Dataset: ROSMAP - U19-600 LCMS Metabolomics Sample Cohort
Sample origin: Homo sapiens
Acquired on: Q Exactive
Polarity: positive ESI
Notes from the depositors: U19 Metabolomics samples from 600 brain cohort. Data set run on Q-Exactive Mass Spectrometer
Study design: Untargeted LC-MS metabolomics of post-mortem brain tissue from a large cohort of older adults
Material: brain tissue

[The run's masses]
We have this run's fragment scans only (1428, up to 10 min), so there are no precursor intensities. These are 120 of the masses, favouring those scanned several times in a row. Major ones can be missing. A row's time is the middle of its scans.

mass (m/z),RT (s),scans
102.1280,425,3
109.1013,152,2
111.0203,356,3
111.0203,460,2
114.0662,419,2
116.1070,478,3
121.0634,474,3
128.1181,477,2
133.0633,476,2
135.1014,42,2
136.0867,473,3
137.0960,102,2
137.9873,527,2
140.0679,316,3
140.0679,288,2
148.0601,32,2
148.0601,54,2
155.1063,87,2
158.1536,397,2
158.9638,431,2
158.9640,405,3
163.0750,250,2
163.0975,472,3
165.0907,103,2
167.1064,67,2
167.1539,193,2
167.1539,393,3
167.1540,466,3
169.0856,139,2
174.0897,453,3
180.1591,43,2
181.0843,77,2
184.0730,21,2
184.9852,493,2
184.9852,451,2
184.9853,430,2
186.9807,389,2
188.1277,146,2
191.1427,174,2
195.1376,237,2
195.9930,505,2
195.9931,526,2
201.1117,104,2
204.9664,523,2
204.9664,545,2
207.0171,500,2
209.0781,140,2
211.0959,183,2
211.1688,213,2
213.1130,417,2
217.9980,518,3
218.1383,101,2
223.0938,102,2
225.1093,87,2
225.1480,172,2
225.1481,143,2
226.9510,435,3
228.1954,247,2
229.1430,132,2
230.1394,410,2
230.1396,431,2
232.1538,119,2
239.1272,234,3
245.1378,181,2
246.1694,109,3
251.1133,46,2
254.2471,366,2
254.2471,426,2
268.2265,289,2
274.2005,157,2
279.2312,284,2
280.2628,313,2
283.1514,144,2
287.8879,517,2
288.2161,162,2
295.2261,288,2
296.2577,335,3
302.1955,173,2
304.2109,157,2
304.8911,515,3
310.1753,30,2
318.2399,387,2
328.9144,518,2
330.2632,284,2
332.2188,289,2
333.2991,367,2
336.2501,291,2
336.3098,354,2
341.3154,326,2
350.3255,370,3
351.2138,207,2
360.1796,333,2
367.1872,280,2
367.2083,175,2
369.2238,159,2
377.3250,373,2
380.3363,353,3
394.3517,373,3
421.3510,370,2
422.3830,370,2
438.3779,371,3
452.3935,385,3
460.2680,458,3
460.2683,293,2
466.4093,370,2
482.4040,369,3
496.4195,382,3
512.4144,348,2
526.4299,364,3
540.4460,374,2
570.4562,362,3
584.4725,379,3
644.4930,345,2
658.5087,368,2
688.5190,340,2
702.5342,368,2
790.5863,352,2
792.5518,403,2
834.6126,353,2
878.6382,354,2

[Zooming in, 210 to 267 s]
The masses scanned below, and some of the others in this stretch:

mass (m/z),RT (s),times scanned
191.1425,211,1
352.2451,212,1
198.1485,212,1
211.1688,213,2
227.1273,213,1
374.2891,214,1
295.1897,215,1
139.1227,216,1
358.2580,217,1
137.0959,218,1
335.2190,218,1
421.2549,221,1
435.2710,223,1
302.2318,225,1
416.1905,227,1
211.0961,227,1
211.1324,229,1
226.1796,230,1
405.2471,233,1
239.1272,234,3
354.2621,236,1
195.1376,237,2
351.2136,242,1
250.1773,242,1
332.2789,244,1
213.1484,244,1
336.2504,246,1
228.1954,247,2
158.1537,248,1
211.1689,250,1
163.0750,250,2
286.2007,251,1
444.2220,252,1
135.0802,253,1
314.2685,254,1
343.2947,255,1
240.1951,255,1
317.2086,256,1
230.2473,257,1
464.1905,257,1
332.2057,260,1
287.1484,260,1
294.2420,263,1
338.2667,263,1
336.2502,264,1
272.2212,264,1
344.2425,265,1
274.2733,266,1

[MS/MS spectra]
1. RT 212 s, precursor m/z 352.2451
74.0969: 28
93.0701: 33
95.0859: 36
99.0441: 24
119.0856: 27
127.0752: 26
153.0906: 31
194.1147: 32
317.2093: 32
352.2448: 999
Tentative composition C18H35NNaO4+. Another ion of the same compound would help confirm this. Confidence 0.71.
Peak formulas, by exact mass: 352.2448: C18H35NNaO4+ precursor; 194.1147: C9H17NNaO2+; 153.0906: C9H13O2+; 127.0752: C7H11O2+; 119.0856: C9H11+; 99.0441: C5H7O2+; 95.0859: C7H11+; 93.0701: C7H9+; 74.0969: C4H12N+

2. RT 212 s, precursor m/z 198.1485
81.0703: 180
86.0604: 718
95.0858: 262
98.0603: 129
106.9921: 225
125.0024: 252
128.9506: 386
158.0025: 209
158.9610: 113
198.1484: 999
Composition C11H20NO2+; not identified further. A better scan would help confirm this. Confidence 0.97.
Peak formulas, by exact mass: 198.1484: C11H20NO2+ precursor; 98.0603: C5H8NO+; 95.0858: C7H11+; 86.0604: C4H8NO+; 81.0703: C6H9+

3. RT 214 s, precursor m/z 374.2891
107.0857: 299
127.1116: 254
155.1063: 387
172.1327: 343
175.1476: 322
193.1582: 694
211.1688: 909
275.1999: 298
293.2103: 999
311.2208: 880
Tentative composition C20H40NO5+. A better scan would help confirm this. Confidence 0.80.
Peak formulas, by exact mass: 311.2208: C18H31O4+; 293.2103: C18H29O3+; 275.1999: C18H27O2+; 211.1688: C13H23O2+; 193.1582: C13H21O+; 175.1476: C13H19+; 172.1327: C9H18NO2+; 155.1063: C9H15O2+; 127.1116: C8H15O+; 107.0857: C8H11+

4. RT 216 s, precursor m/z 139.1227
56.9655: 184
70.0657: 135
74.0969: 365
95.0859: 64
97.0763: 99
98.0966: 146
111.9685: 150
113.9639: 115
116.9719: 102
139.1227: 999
Composition C8H15N2+; not identified further. A better scan would help confirm this. Confidence 0.97.
Peak formulas, by exact mass: 139.1227: C8H15N2+ precursor; 98.0966: C6H12N+; 97.0763: C5H9N2+; 95.0859: C7H11+; 74.0969: C4H12N+; 70.0657: C4H8N+

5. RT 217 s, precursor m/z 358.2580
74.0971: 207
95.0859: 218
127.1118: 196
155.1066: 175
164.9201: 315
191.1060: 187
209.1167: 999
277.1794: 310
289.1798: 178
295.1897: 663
Tentative composition C19H36NO5+. Confidence 0.57.
Peak formulas, by exact mass: 295.1897: C17H27O4+; 277.1794: C17H25O3+; 191.1060: C12H15O2+; 155.1066: C9H15O2+; 127.1118: C8H15O+; 95.0859: C7H11+; 74.0971: C4H12N+

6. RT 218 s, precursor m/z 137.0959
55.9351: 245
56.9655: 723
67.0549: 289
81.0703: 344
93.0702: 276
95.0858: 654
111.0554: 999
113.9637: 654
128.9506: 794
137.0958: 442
Likely formula C9H12O ([M+H]+, ion C9H13O+). Some main peaks are unassigned, so the spectrum may be mixed.

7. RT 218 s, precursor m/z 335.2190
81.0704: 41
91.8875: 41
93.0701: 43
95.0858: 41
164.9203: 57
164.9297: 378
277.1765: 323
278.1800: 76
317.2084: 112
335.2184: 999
Likely formula C18H32O4 ([M+Na]+, ion C18H32NaO4+). Confidence 0.79.
Peak formulas, by exact mass: 335.2184: C18H32NaO4+ precursor; 317.2084: C18H30NaO3+; 277.1765: C15H26NaO3+; 95.0858: C7H11+; 93.0701: C7H9+; 81.0704: C6H9+

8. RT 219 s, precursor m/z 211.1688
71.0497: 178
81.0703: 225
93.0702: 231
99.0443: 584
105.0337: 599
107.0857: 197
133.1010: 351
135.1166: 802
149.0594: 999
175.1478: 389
Likely formula C13H22O2 ([M+H]+, ion C13H23O2+). Confidence 0.98.
Peak formulas, by exact mass: 175.1478: C13H19+; 135.1166: C10H15+; 133.1010: C10H13+; 107.0857: C8H11+; 99.0443: C5H7O2+; 93.0702: C7H9+; 81.0703: C6H9+; 71.0497: C4H7O+

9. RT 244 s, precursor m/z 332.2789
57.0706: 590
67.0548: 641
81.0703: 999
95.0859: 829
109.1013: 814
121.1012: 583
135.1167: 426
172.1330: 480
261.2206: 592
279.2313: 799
Composition C18H38NO4+; not identified further. Confidence 1.00.
Peak formulas, by exact mass: 279.2313: C18H31O2+; 261.2206: C18H29O+; 172.1330: C9H18NO2+; 135.1167: C10H15+; 121.1012: C9H13+; 109.1013: C8H13+; 95.0859: C7H11+; 81.0703: C6H9+; 67.0548: C5H7+; 57.0706: C4H9+

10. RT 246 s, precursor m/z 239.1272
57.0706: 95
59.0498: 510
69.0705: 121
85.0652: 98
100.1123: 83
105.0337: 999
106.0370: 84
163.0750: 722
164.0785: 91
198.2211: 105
Likely formula C13H18O4 ([M+H]+, ion C13H19O4+). Confidence 0.95. Likely class: Benzene and substituted derivatives.
Peak formulas, by exact mass: 163.0750: C10H11O2+; 105.0337: C7H5O+; 85.0652: C5H9O+; 69.0705: C5H9+; 59.0498: C3H7O+; 57.0706: C4H9+

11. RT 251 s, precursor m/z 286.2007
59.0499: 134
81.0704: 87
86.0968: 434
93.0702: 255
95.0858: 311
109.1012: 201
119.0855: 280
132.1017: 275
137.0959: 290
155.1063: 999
Composition C15H28NO4+; not identified further. Confidence 1.00.
Peak formulas, by exact mass: 155.1063: C9H15O2+; 137.0959: C9H13O+; 132.1017: C6H14NO2+; 119.0855: C9H11+; 109.1012: C8H13+; 95.0858: C7H11+; 93.0702: C7H9+; 86.0968: C5H12N+; 81.0704: C6H9+; 59.0499: C3H7O+

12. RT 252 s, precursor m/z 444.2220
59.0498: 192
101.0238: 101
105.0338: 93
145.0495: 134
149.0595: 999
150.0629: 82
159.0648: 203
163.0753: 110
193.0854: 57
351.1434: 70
Likely formula C21H30O9 ([M+NH4]+, ion C21H34NO9+). Confidence 0.97.
Peak formulas, by exact mass: 351.1434: C18H23O7+; 193.0854: C11H13O3+; 163.0753: C10H11O2+; 159.0648: C7H11O4+; 149.0595: C9H9O2+; 145.0495: C6H9O4+; 105.0338: C7H5O+; 101.0238: C4H5O3+; 59.0498: C3H7O+

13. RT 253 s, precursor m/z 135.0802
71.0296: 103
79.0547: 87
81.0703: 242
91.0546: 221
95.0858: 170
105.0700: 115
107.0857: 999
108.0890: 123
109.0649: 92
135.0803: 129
Likely formula C9H10O ([M+H]+, ion C9H11O+). Confidence 0.85.
Peak formulas, by exact mass: 135.0803: C9H11O+ precursor; 109.0649: C7H9O+; 107.0857: C8H11+; 105.0700: C8H9+; 91.0546: C7H7+; 81.0703: C6H9+; 79.0547: C6H7+
Candidates for C9H10O [M+H]+, with the chance of each: 3,4-Dimethylbenzaldehyde, Cc1ccc(C=O)cc1C, p=15%; 2,4-Dimethylbenzaldehyde, Cc1ccc(C=O)c(C)c1, p=7%; 3,5-Dimethylbenzaldehyde, Cc1cc(C)cc(C=O)c1, p=4%; none of these, p=74%

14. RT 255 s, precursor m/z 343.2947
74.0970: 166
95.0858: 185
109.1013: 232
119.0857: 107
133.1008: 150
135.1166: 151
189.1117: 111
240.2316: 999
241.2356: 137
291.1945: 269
Composition C19H39N2O3+; not identified further. Confidence 1.00.
Peak formulas, by exact mass: 240.2316: C15H30NO+; 135.1166: C10H15+; 133.1008: C10H13+; 119.0857: C9H11+; 109.1013: C8H13+; 95.0858: C7H11+; 74.0970: C4H12N+

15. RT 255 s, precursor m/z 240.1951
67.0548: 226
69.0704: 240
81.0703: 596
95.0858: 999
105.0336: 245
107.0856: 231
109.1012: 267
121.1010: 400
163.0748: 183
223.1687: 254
Composition C14H26NO2+; not identified further. Confidence 0.99.
Peak formulas, by exact mass: 223.1687: C14H23O2+; 121.1010: C9H13+; 109.1012: C8H13+; 107.0856: C8H11+; 105.0336: C7H5O+; 95.0858: C7H11+; 81.0703: C6H9+; 69.0704: C5H9+; 67.0548: C5H7+

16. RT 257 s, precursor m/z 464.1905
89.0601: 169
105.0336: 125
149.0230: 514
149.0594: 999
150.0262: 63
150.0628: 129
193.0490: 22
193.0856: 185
Likely formula C23H26O9 ([M+NH4]+, ion C23H30NO9+). Confidence 0.99. Likely class: Benzene and substituted derivatives.
Peak formulas, by exact mass: 193.0856: C11H13O3+; 149.0594: C9H9O2+; 149.0230: C8H5O3+; 105.0336: C7H5O+; 89.0601: C4H9O2+
Candidates for C23H26O9 [M+NH4]+, with the chance of each: O=C(OCCOCCOC(=O)c1ccccc1C(=O)OCCOCCO)c1ccccc1 (in silico), p=23%; none of these, p=77%

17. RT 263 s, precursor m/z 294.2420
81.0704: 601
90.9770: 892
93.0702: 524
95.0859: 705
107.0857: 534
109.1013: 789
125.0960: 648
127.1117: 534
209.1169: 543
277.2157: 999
Composition C18H32NO2+; not identified further. Confidence 1.00.
Peak formulas, by exact mass: 277.2157: C18H29O2+; 127.1117: C8H15O+; 125.0960: C8H13O+; 109.1013: C8H13+; 107.0857: C8H11+; 95.0859: C7H11+; 93.0702: C7H9+; 81.0704: C6H9+

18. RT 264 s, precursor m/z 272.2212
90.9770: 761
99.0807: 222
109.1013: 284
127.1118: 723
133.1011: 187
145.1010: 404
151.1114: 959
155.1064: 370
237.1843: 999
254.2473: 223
Likely formula C15H26O3 ([M+NH4]+, ion C15H30NO3+). Confidence 0.94.
Peak formulas, by exact mass: 237.1843: C15H25O2+; 155.1064: C9H15O2+; 145.1010: C11H13+; 133.1011: C10H13+; 127.1118: C8H15O+; 109.1013: C8H13+; 99.0807: C6H11O+

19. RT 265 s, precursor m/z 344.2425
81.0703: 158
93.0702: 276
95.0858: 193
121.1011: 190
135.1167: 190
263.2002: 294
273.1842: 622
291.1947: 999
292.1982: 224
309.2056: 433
Likely formula C18H30O5 ([M+NH4]+, ion C18H34NO5+). Confidence 0.96.
Peak formulas, by exact mass: 309.2056: C18H29O4+; 291.1947: C18H27O3+; 273.1842: C18H25O2+; 263.2002: C17H27O2+; 135.1167: C10H15+; 121.1011: C9H13+; 95.0858: C7H11+; 93.0702: C7H9+; 81.0703: C6H9+

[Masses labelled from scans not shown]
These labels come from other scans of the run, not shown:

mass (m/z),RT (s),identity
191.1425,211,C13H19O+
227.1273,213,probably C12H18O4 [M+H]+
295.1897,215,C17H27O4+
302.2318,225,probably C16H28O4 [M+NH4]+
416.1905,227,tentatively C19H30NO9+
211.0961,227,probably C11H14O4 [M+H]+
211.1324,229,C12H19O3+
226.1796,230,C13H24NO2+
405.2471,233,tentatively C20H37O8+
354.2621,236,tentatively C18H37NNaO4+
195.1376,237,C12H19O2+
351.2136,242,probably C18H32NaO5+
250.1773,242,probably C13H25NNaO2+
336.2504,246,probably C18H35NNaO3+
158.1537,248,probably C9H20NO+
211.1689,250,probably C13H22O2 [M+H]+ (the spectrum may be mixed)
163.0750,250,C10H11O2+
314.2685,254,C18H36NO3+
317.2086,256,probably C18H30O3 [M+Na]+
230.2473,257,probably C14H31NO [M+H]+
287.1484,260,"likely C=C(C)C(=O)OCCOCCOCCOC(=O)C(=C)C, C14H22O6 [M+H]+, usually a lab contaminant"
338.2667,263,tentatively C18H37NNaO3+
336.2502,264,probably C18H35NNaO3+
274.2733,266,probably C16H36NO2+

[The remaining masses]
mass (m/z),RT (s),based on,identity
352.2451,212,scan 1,tentatively C18H35NNaO4+
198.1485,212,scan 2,probably C11H20NO2+
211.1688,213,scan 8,probably C13H22O2 [M+H]+
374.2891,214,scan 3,tentatively C20H40NO5+
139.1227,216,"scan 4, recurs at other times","probably C8H15N2+ (perhaps background, or a peak's tail)"
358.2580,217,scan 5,tentatively C19H36NO5+
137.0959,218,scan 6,probably C9H12O [M+H]+ (the spectrum may be mixed)
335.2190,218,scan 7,probably C18H32O4 [M+Na]+
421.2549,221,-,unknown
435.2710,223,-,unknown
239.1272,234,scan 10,probably C13H18O4 [M+H]+
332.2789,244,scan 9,C18H38NO4+
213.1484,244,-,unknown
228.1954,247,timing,probably [M+NH4]+ of the molecule that gives 211.1689 (C13H22O2)
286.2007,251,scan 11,C15H28NO4+
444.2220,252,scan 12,probably C21H30O9 [M+NH4]+
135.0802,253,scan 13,probably C9H10O [M+H]+
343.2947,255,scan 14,C19H39N2O3+
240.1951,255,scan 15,C14H26NO2+
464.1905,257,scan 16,probably C23H26O9 [M+NH4]+
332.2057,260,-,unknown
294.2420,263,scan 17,C18H32NO2+
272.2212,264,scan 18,probably C15H26O3 [M+NH4]+
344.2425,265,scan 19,probably C18H30O5 [M+NH4]+

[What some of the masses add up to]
- At 250 s, 2 masses probably come from one molecule, C13H22O2: 211.1689 [M+H]+ and 228.1954 [M+NH4]+.